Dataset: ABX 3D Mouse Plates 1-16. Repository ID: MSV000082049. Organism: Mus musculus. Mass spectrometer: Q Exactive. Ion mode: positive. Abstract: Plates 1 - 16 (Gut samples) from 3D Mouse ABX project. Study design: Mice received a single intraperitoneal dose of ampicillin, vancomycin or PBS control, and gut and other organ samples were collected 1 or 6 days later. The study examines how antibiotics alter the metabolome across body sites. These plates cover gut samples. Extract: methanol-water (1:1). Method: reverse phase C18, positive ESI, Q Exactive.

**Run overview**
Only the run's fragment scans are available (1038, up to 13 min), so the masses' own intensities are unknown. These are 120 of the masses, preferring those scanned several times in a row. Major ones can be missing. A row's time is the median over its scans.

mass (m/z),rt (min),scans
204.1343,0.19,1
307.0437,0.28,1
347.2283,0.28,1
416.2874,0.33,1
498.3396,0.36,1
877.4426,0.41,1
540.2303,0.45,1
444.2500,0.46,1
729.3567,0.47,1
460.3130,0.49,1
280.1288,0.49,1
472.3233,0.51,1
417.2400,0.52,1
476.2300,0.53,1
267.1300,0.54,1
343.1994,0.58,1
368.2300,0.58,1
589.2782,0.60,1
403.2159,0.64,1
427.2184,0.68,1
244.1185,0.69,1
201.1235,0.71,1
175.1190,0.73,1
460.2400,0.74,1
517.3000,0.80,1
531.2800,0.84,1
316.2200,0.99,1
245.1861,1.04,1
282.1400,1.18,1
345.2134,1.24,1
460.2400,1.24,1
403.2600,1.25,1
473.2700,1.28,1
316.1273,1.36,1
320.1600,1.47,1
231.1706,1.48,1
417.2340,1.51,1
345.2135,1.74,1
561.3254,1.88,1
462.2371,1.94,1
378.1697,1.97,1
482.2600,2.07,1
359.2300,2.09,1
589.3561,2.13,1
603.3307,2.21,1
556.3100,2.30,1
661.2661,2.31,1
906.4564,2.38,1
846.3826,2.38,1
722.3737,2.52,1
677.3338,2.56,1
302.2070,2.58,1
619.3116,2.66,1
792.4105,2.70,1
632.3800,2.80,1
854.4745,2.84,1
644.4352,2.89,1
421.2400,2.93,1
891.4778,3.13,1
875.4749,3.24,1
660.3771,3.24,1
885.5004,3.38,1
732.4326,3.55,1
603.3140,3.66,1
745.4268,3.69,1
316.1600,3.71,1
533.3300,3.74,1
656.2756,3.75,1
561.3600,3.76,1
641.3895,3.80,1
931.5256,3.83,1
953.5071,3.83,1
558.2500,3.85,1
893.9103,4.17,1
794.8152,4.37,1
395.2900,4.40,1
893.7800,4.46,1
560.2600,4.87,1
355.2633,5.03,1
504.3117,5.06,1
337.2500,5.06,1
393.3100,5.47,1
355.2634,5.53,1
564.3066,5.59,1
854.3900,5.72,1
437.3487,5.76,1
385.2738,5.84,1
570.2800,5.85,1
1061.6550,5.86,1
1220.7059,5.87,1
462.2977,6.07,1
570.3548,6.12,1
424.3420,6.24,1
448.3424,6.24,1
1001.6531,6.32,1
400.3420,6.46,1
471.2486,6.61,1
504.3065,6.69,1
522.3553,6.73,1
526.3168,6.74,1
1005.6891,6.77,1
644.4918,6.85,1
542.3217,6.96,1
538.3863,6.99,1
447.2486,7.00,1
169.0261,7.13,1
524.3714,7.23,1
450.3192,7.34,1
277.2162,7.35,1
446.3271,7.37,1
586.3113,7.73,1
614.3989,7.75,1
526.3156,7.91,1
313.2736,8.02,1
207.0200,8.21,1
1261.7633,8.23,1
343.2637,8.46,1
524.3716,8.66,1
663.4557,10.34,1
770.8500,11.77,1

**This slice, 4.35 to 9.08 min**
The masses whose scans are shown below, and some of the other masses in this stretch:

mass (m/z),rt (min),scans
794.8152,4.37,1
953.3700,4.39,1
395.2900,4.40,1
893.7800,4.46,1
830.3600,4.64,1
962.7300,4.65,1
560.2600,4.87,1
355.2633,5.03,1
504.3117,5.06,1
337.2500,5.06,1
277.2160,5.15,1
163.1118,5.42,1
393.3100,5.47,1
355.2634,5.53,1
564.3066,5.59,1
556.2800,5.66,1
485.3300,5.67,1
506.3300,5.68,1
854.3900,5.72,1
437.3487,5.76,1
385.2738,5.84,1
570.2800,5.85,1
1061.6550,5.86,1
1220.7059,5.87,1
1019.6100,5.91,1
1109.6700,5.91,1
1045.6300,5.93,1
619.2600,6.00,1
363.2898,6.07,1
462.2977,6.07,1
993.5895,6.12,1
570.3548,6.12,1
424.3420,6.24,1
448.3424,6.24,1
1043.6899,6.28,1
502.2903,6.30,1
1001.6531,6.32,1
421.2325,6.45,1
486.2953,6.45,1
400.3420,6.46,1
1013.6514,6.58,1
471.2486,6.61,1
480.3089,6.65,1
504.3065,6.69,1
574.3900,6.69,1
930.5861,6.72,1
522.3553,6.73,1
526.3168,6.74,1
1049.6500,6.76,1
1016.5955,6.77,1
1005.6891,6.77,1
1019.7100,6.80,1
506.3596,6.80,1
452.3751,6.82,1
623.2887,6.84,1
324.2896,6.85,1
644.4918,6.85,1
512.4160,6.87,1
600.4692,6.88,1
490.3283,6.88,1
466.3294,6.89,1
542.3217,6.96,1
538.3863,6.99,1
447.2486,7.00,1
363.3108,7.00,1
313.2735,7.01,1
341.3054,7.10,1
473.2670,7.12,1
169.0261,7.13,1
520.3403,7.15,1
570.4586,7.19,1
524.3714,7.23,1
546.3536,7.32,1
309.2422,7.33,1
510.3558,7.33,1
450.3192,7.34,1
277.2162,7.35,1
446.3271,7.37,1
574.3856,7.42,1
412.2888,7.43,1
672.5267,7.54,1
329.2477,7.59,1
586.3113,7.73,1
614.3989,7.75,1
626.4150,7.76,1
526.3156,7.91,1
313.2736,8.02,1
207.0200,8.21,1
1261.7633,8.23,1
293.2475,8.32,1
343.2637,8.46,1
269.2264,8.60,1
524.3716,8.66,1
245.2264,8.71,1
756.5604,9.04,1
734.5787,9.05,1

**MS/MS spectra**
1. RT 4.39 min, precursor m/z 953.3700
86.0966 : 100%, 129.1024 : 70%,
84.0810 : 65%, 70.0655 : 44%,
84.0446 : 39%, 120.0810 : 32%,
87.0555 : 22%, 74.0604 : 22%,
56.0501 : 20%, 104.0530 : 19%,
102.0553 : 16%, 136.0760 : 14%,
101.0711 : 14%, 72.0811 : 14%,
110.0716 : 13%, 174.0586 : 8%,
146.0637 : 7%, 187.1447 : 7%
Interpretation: Fragments with one fitting formula: 136.0760 C8H10NO+, 120.0810 C8H10N+, 110.0716 C5H8N3+, 102.0553 C4H8NO2+, 101.0711 C4H9N2O+, 87.0555 C3H7N2O+, 86.0966 C5H12N+, 84.0810 C5H10N+, 84.0446 C4H6NO+, 74.0604 C3H8NO+, 72.0811 C4H10N+, 70.0655 C4H8N+, 56.0501 C3H6N+.

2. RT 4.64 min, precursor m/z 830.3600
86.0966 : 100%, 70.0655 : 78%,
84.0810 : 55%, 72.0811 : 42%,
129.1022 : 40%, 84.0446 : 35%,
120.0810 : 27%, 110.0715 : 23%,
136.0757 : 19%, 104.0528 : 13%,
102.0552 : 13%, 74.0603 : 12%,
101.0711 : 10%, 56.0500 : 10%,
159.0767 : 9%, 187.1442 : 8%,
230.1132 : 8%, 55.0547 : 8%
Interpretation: Fragments with one fitting formula: 159.0767 C6H11N2O3+, 136.0757 C8H10NO+, 120.0810 C8H10N+, 110.0715 C5H8N3+, 102.0552 C4H8NO2+, 101.0711 C4H9N2O+, 86.0966 C5H12N+, 84.0810 C5H10N+, 84.0446 C4H6NO+, 74.0603 C3H8NO+, 72.0811 C4H10N+, 70.0655 C4H8N+, 56.0500 C3H6N+, 55.0547 C4H7+.

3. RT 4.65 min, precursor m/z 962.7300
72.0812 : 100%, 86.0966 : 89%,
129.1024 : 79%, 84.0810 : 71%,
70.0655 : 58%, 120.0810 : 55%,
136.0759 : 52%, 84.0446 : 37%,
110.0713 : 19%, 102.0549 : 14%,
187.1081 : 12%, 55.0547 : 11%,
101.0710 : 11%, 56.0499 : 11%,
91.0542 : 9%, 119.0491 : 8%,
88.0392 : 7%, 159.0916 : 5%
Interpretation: Fragments with one fitting formula: 136.0759 C8H10NO+, 120.0810 C8H10N+, 110.0713 C5H8N3+, 102.0549 C4H8NO2+, 101.0710 C4H9N2O+, 91.0542 C7H7+, 88.0392 C3H6NO2+, 86.0966 C5H12N+, 84.0810 C5H10N+, 84.0446 C4H6NO+, 72.0812 C4H10N+, 70.0655 C4H8N+, 56.0499 C3H6N+, 55.0547 C4H7+.

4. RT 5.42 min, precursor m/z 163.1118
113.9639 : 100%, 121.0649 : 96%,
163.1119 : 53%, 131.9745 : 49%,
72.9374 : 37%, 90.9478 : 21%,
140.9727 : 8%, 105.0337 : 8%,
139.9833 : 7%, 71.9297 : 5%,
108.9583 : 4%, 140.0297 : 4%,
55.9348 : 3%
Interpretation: Reads as inorganic or metal-containing ion.

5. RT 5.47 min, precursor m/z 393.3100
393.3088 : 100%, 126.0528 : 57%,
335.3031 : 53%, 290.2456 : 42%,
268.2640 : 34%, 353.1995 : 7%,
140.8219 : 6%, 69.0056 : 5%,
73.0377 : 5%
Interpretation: Tentatively Myristamidopropyl betaine, CCCCCCCCCCCCCC(=O)NCCC[N+](C)(C)CC(=O)[O-] or a related isomer (C21H42N2O3, [M+Na]+). Class: Carboxylic acids and derivatives.
Peaks:
  m/z 126.0528 C4H9NNaO2+
  m/z 268.2640 C17H34NO+
  m/z 290.2456 C17H33NNaO+
  m/z 335.3031 C19H40N2NaO+ (C2H2O2 lost)
  m/z 393.3088 C21H42N2NaO3+ (precursor)

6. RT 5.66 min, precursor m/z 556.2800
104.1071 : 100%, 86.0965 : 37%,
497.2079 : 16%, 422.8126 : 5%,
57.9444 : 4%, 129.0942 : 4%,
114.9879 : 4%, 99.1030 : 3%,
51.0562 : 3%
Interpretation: Probably LPC 18:3, C26H48NO7P, as [M+K]+.
Peaks:
  m/z 86.0965 C5H12N+
  m/z 104.1071 C5H14NO+
  m/z 497.2079 C23H39KO7P+ (C3H9N lost)

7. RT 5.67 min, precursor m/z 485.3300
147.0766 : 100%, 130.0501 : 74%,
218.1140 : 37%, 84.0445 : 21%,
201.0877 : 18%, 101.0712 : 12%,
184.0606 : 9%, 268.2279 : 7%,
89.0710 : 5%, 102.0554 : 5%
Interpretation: Fragments with one fitting formula: 147.0766 C5H11N2O3+, 130.0501 C5H8NO3+, 102.0554 C4H8NO2+, 101.0712 C4H9N2O+, 89.0710 C3H9N2O+, 84.0445 C4H6NO+.

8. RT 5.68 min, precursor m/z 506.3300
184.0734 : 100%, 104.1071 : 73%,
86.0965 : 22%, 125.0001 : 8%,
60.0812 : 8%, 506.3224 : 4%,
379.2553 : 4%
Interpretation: Fragments with one fitting formula: 104.1071 C5H14NO+, 86.0965 C5H12N+, 60.0812 C3H10N+. Formula candidates: C23H49NNaO9+, score 0.33.

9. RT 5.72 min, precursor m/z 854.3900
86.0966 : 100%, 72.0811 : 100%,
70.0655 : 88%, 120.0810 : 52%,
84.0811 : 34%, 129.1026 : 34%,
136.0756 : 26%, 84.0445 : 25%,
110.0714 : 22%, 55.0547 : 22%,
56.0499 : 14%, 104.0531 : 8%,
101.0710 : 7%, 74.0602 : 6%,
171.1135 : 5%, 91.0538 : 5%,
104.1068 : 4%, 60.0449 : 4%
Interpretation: Fragments with one fitting formula: 136.0756 C8H10NO+, 120.0810 C8H10N+, 110.0714 C5H8N3+, 101.0710 C4H9N2O+, 86.0966 C5H12N+, 84.0811 C5H10N+, 84.0445 C4H6NO+, 74.0602 C3H8NO+, 72.0811 C4H10N+, 70.0655 C4H8N+, 56.0499 C3H6N+, 55.0547 C4H7+.

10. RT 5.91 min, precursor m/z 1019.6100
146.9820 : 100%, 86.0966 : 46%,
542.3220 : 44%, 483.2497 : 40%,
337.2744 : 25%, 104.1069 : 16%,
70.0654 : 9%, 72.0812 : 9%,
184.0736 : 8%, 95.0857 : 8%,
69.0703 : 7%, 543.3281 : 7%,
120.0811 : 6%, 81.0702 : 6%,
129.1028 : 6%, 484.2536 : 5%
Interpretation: Fragments with one fitting formula: 120.0811 C8H10N+, 104.1069 C5H14NO+, 95.0857 C7H11+, 86.0966 C5H12N+, 81.0702 C6H9+, 72.0812 C4H10N+, 70.0654 C4H8N+, 69.0703 C5H9+.

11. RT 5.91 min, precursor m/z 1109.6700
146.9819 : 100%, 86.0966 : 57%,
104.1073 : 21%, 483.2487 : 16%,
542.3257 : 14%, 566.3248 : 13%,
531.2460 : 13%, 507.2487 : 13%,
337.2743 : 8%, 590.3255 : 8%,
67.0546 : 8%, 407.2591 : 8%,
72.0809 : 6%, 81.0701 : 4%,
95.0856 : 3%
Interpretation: Fragments with one fitting formula: 104.1073 C5H14NO+, 86.0966 C5H12N+, 72.0809 C4H10N+, 67.0546 C5H7+.

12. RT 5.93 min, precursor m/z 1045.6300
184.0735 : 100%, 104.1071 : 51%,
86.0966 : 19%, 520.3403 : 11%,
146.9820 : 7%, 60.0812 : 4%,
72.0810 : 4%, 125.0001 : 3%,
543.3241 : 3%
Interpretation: Fragments with one fitting formula: 104.1071 C5H14NO+, 86.0966 C5H12N+.

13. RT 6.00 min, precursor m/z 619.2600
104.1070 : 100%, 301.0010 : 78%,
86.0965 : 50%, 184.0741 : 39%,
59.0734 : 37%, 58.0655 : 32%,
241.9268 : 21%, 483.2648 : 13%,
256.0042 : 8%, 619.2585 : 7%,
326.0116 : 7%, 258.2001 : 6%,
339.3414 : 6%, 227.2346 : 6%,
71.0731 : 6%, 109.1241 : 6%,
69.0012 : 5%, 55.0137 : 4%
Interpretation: Fragments with one fitting formula: 104.1070 C5H14NO+, 86.0965 C5H12N+, 58.0655 C3H8N+.

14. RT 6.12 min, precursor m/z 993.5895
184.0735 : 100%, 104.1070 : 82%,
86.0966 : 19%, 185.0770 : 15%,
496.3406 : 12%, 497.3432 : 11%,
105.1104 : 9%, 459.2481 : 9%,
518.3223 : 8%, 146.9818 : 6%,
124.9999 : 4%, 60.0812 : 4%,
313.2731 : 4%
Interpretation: Fragments with one fitting formula: 104.1070 C5H14NO+, 86.0966 C5H12N+.

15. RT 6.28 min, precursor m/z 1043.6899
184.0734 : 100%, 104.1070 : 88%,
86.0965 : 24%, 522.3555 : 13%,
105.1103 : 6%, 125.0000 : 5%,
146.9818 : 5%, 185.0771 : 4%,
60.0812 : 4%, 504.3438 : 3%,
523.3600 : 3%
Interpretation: Fragments with one fitting formula: 104.1070 C5H14NO+, 86.0965 C5H12N+.

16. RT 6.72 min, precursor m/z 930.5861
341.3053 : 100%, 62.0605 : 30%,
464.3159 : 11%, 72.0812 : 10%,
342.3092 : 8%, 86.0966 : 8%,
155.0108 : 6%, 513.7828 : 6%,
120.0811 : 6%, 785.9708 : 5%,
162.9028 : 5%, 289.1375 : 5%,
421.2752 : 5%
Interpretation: Fragments with one fitting formula: 120.0811 C8H10N+, 86.0966 C5H12N+, 72.0812 C4H10N+, 62.0605 C2H8NO+.

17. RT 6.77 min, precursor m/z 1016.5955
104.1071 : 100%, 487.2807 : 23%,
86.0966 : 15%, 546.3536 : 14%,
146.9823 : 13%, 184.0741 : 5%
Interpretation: Fragments with one fitting formula: 104.1071 C5H14NO+, 86.0966 C5H12N+.

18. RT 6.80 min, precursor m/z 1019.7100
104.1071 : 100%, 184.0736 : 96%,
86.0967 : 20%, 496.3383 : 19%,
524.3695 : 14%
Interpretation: Fragments with one fitting formula: 104.1071 C5H14NO+, 86.0967 C5H12N+.

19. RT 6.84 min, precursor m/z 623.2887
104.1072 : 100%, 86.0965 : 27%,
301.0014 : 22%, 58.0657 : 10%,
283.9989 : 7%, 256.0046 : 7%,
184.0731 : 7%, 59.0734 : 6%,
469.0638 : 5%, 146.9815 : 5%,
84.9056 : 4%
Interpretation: Fragments with one fitting formula: 104.1072 C5H14NO+, 86.0965 C5H12N+, 58.0657 C3H8N+.

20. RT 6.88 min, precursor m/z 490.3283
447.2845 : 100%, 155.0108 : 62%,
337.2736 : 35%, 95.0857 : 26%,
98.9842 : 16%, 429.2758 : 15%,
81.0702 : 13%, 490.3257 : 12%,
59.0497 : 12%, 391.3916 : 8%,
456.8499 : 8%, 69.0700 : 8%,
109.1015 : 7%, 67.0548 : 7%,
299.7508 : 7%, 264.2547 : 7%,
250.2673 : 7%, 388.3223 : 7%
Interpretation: A weak lead: LPE O-18:0, C23H50NO6P, [M+Na]+. A better scan would help confirm this.
Peaks:
  m/z 59.0497 C3H7O+
  m/z 67.0548 C5H7+
  m/z 69.0700 C5H9+
  m/z 81.0702 C6H9+
  m/z 95.0857 C7H11+
  m/z 109.1015 C8H13+
  m/z 337.2736 C21H37O3+
  m/z 429.2758 C21H43NaO5P+ (C2H7NO lost)
  m/z 447.2845 C21H45NaO6P+ (C2H5N lost)
  m/z 490.3257 C23H50NNaO6P+ (precursor)

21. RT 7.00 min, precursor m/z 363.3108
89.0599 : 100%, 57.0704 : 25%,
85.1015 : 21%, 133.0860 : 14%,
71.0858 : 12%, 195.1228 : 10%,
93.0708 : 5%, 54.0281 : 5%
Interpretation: Tentative: 3,6,9,12-Tetraoxatetracosan-1-ol (C20H42O5, [M+H]+), C(CCCCCCCCCCC)OCCOCCOCCOCCO, or a close isomer. Branching and double-bond position are not determined by this spectrum.
Peaks:
  m/z 57.0704 C4H9+
  m/z 71.0858 C5H11+
  m/z 85.1015 C6H13+
  m/z 195.1228 C8H19O5+

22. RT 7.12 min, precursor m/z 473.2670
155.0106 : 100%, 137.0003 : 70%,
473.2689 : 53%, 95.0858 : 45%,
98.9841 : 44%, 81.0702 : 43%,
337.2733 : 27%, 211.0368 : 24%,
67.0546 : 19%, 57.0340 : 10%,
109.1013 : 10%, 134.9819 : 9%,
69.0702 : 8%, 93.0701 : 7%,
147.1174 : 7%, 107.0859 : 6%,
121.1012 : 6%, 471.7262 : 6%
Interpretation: Ion formula probably C29H38NaO4+. Another ion of the same compound would help confirm this.
Peaks:
  m/z 57.0340 C3H5O+
  m/z 67.0546 C5H7+
  m/z 69.0702 C5H9+
  m/z 81.0702 C6H9+
  m/z 93.0701 C7H9+
  m/z 95.0858 C7H11+
  m/z 107.0859 C8H11+
  m/z 109.1013 C8H13+
  m/z 121.1012 C9H13+
  m/z 147.1174 C11H15+
  m/z 211.0368 C11H8NaO3+
  m/z 473.2689 C29H38NaO4+ (precursor)

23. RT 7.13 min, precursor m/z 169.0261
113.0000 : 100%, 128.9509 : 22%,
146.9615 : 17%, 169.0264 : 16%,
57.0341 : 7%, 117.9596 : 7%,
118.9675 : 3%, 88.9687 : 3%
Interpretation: C4H10O5P+; most likely C4H9O5P as [M+H]+. No structure assigned. Class: Organic phosphoric acids and derivatives.
Peaks:
  m/z 57.0341 C3H5O+
  m/z 113.0000 CH6O4P+ (C3H4O lost)
  m/z 169.0264 C4H10O5P+ (precursor)
Structure candidates for C4H9O5P [M+H]+, most likely first:
  methyl oxiran-2-ylmethyl hydrogen phosphate, COP(=O)(O)OCC1CO1 (0.13)
  COP1(=O)OCC(O)CO1 (0.03)
  not listed (0.84)

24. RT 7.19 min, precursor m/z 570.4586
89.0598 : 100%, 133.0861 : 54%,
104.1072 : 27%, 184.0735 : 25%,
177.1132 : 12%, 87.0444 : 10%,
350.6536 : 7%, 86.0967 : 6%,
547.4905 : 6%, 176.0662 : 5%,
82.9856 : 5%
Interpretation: Ion formula probably C29H64NO9+.
Peaks:
  m/z 87.0444 C4H7O2+
  m/z 89.0598 C4H9O2+
  m/z 133.0861 C6H13O3+
  m/z 177.1132 C8H17O4+

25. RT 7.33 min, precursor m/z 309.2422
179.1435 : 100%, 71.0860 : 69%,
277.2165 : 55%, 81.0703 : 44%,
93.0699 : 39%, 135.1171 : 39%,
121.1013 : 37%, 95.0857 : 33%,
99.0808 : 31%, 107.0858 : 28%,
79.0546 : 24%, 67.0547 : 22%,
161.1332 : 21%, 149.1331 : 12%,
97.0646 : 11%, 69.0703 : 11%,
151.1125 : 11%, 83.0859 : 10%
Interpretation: The ion is C19H33O3+. Class: Fatty Acyls.
Peaks:
  m/z 67.0547 C5H7+
  m/z 69.0703 C5H9+
  m/z 71.0860 C5H11+
  m/z 79.0546 C6H7+
  m/z 81.0703 C6H9+
  m/z 83.0859 C6H11+
  m/z 93.0699 C7H9+
  m/z 95.0857 C7H11+
  m/z 97.0646 C6H9O+
  m/z 99.0808 C6H11O+
  m/z 107.0858 C8H11+
  m/z 121.1013 C9H13+
  m/z 135.1171 C10H15+
  m/z 149.1331 C11H17+
  m/z 151.1125 C10H15O+
  m/z 161.1332 C12H17+
  m/z 179.1435 C12H19O+
  m/z 277.2165 C18H29O2+ (CH4O lost)

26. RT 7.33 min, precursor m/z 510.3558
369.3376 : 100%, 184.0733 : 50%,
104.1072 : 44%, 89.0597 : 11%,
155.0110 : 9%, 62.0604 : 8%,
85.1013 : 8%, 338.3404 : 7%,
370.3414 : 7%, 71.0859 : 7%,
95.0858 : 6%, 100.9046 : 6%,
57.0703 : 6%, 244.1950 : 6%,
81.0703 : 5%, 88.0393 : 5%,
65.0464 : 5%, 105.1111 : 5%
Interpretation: The ion is C25H53NO7P+. Class: Glycerophospholipids.
Peaks:
  m/z 57.0703 C4H9+
  m/z 62.0604 C2H8NO+
  m/z 71.0859 C5H11+
  m/z 81.0703 C6H9+
  m/z 85.1013 C6H13+
  m/z 88.0393 C3H6NO2+
  m/z 95.0858 C7H11+
  m/z 104.1072 C5H14NO+
  m/z 155.0110 C3H8O5P+
  m/z 184.0733 C5H15NO4P+
  m/z 369.3376 C23H45O3+

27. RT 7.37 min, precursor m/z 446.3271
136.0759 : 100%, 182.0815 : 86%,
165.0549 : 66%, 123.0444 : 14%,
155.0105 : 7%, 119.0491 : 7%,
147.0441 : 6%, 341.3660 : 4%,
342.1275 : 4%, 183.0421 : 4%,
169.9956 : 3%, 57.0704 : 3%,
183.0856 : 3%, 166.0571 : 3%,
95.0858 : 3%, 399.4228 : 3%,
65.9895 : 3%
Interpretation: The ion is C27H44NO4+. Class: Carboxylic acids and derivatives.
Peaks:
  m/z 119.0491 C8H7O+
  m/z 123.0444 C7H7O2+
  m/z 136.0759 C8H10NO+
  m/z 147.0441 C9H7O2+
  m/z 165.0549 C9H9O3+
  m/z 182.0815 C9H12NO3+

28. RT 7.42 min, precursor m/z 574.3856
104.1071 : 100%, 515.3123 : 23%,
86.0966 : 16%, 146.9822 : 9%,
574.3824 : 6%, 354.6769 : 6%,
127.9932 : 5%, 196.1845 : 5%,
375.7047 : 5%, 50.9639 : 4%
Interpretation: C28H58NNaO7P+; most likely C28H58NO7P as [M+Na]+. No structure assigned. Class: Glycerophospholipids.
Peaks:
  m/z 86.0966 C5H12N+
  m/z 104.1071 C5H14NO+
  m/z 146.9822 C2H5NaO4P+
  m/z 515.3123 C25H49NaO7P+ (C3H9N lost)
  m/z 574.3824 C28H58NNaO7P+ (precursor)

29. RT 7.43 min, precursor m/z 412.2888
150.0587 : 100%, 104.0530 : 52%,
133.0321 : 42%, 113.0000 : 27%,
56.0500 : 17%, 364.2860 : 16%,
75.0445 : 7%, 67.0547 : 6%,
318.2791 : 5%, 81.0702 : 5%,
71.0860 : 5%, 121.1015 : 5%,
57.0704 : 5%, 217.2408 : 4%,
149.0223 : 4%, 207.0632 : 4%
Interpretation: C23H42NO3S+; most likely C23H41NO3S as [M+H]+. No structure assigned. Class: Carboxylic acids and derivatives.
Peaks:
  m/z 56.0500 C3H6N+
  m/z 57.0704 C4H9+
  m/z 67.0547 C5H7+
  m/z 71.0860 C5H11+
  m/z 75.0445 C3H7O2+
  m/z 81.0702 C6H9+
  m/z 104.0530 C4H10NS+
  m/z 121.1015 C9H13+
  m/z 133.0321 C5H9O2S+
  m/z 150.0587 C5H12NO2S+
  m/z 318.2791 C21H36NO+ (C2H6O2S lost)
  m/z 364.2860 C22H38NO3+ (CH4S lost)

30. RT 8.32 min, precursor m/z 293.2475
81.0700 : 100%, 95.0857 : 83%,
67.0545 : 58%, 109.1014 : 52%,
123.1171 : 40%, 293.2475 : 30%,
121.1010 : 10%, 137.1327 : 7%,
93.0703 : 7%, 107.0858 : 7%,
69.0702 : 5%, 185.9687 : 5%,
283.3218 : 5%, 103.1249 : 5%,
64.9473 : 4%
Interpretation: The ion is C19H33O2+. Class: Fatty Acyls.
Peaks:
  m/z 67.0545 C5H7+
  m/z 69.0702 C5H9+
  m/z 81.0700 C6H9+
  m/z 93.0703 C7H9+
  m/z 95.0857 C7H11+
  m/z 107.0858 C8H11+
  m/z 109.1014 C8H13+
  m/z 121.1010 C9H13+
  m/z 123.1171 C9H15+
  m/z 137.1327 C10H17+
  m/z 293.2475 C19H33O2+ (precursor)

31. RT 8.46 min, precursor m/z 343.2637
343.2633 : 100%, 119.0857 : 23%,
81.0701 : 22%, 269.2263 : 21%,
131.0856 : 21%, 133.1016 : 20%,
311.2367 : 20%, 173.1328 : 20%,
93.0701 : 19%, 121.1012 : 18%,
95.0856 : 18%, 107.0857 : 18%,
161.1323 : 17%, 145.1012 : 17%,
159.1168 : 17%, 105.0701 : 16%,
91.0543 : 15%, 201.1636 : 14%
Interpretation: The ion is C23H35O2+. Class: Fatty Acyls.
Peaks:
  m/z 81.0701 C6H9+
  m/z 91.0543 C7H7+
  m/z 93.0701 C7H9+
  m/z 95.0856 C7H11+
  m/z 105.0701 C8H9+
  m/z 107.0857 C8H11+
  m/z 119.0857 C9H11+
  m/z 121.1012 C9H13+
  m/z 131.0856 C10H11+
  m/z 133.1016 C10H13+
  m/z 145.1012 C11H13+
  m/z 159.1168 C12H15+
  m/z 161.1323 C12H17+
  m/z 173.1328 C13H17+
  m/z 201.1636 C15H21+
  m/z 269.2263 C20H29+ (C3H6O2 lost)
  m/z 311.2367 C22H31O+ (CH4O lost)
  m/z 343.2633 C23H35O2+ (precursor)

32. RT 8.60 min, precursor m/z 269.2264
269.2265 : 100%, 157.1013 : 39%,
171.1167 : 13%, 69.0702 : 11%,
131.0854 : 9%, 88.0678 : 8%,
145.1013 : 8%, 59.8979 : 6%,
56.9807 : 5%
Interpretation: The ion is C20H29+.
Peaks:
  m/z 69.0702 C5H9+
  m/z 131.0854 C10H11+
  m/z 145.1013 C11H13+
  m/z 157.1013 C12H13+
  m/z 171.1167 C13H15+ (C7H14 lost)
  m/z 269.2265 C20H29+ (precursor)

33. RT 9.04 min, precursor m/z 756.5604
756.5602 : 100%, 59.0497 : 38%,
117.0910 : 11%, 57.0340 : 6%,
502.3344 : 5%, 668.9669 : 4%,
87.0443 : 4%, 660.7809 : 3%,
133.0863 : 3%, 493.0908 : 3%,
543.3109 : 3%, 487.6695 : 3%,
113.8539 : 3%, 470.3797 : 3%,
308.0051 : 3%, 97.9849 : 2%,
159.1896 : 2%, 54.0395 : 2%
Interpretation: [M+Na]+ of HexCer 34:0;O4, C40H79NO10. Another ion of the same compound would help confirm this.
Peaks:
  m/z 57.0340 C3H5O+
  m/z 59.0497 C3H7O+
  m/z 87.0443 C4H7O2+
  m/z 97.9849 CHNNaO3+
  m/z 117.0910 C6H13O2+
  m/z 502.3344 C24H49NNaO8+
  m/z 756.5602 C40H79NNaO10+ (precursor)

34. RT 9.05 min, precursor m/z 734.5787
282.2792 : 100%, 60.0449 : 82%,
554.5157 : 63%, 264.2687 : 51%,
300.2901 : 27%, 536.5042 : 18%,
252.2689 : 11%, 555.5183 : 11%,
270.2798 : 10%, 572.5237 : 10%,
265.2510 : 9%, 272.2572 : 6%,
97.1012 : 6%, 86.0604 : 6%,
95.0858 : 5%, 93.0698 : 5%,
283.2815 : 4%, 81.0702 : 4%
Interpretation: Appears at about the same time as scan 33, and the two masses fit one molecule, C40H79NO10, as [M+Na]+ there and [M+H]+ here. That would make the ion C40H80NO10+.
Peaks:
  m/z 60.0449 C2H6NO+
  m/z 86.0604 C4H8NO+
  m/z 93.0698 C7H9+
  m/z 95.0858 C7H11+
  m/z 97.1012 C7H13+
  m/z 252.2689 C17H34N+
  m/z 264.2687 C18H34N+
  m/z 270.2798 C17H36NO+
  m/z 282.2792 C18H36NO+
  m/z 300.2901 C18H38NO2+
  m/z 536.5042 C34H66NO3+
  m/z 554.5157 C34H68NO4+
  m/z 572.5237 C34H70NO5+

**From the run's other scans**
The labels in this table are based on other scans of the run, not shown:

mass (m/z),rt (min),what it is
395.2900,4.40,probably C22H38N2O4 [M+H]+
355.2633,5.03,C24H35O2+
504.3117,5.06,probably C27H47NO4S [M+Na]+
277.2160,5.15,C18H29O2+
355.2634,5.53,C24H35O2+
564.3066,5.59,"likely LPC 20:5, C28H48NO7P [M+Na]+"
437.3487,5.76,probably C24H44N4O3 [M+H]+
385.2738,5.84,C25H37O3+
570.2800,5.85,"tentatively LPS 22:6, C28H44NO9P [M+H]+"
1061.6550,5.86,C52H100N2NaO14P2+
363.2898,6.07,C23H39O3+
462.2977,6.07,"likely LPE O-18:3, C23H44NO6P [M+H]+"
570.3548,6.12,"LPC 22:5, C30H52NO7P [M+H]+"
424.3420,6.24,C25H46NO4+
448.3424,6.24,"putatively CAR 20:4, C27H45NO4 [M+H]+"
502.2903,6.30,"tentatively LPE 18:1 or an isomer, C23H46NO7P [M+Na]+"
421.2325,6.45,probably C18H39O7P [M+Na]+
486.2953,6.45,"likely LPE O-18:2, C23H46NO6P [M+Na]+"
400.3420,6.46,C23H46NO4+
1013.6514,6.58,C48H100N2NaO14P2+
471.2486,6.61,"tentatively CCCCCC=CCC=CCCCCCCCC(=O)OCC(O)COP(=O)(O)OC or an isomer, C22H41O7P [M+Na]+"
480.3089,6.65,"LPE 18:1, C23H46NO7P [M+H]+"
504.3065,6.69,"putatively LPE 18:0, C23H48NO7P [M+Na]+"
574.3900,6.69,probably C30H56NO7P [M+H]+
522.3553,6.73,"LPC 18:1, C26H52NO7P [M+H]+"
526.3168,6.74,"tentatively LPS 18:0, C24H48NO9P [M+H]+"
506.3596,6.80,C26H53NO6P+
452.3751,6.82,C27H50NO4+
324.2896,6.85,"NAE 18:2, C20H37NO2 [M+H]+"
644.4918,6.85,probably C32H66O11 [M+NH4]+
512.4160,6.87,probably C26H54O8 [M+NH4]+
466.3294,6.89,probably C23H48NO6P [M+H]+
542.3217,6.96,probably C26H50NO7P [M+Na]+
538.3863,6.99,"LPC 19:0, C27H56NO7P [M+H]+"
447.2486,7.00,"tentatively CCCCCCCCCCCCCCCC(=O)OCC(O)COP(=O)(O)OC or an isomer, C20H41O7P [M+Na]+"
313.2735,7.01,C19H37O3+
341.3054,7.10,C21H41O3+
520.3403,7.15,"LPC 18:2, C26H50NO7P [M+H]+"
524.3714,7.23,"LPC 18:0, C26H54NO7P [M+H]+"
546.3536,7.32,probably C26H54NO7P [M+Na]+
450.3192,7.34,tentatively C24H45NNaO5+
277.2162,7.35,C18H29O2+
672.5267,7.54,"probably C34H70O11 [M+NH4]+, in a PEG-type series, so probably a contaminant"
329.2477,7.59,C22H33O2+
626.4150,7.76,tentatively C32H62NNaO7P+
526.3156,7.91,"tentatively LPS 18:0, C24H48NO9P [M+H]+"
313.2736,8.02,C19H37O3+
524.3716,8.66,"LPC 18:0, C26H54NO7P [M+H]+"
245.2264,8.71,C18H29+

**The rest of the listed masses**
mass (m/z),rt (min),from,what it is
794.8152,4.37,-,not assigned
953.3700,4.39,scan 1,not assigned
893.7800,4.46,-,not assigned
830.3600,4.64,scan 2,not assigned
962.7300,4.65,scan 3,not assigned
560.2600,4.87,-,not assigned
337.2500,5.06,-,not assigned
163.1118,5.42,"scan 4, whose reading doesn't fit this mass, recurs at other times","not assigned (perhaps background, or a peak's tail)"
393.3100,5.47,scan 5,"tentatively Myristamidopropyl betaine or an isomer, C21H42N2O3 [M+Na]+, usually a lab contaminant"
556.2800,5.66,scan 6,"likely LPC 18:3, C26H48NO7P [M+K]+"
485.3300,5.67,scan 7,not assigned
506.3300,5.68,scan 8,not assigned
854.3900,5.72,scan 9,not assigned
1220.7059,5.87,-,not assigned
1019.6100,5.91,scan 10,not assigned
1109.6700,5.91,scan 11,not assigned
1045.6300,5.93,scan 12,not assigned
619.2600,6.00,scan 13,not assigned
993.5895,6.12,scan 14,not assigned
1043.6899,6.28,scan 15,not assigned
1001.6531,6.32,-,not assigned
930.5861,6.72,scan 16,not assigned
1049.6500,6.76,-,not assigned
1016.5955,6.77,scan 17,not assigned
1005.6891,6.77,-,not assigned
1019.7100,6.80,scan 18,not assigned
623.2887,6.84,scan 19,not assigned
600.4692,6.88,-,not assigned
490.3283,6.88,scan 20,"tentatively LPE O-18:0, C23H50NO6P [M+Na]+"
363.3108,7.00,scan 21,"tentatively 3,6,9,12-Tetraoxatetracosan-1-ol or an isomer, C20H42O5 [M+H]+, usually a lab contaminant"
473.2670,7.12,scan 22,tentatively C29H38NaO4+
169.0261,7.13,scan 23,probably C4H9O5P [M+H]+
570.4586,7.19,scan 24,tentatively C29H64NO9+
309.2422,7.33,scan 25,C19H33O3+
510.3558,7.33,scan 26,C25H53NO7P+
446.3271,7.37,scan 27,C27H44NO4+
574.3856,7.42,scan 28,probably C28H58NO7P [M+Na]+
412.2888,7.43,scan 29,probably C23H41NO3S [M+H]+
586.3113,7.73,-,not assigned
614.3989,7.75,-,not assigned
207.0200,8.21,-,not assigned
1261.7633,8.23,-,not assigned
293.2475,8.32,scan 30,C19H33O2+
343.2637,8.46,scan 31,C23H35O2+
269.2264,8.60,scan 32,C20H29+
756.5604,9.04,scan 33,"likely HexCer 34:0;O4, C40H79NO10 [M+Na]+"
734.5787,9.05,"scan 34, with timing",probably [M+H]+ of the molecule that gives 756.5604 (likely HexCer 34:0;O4)

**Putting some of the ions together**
- At 9.04 min, 2 masses probably come from one molecule, likely HexCer 34:0;O4 (C40H79NO10): 756.5604 [M+Na]+ and 734.5787 [M+H]+.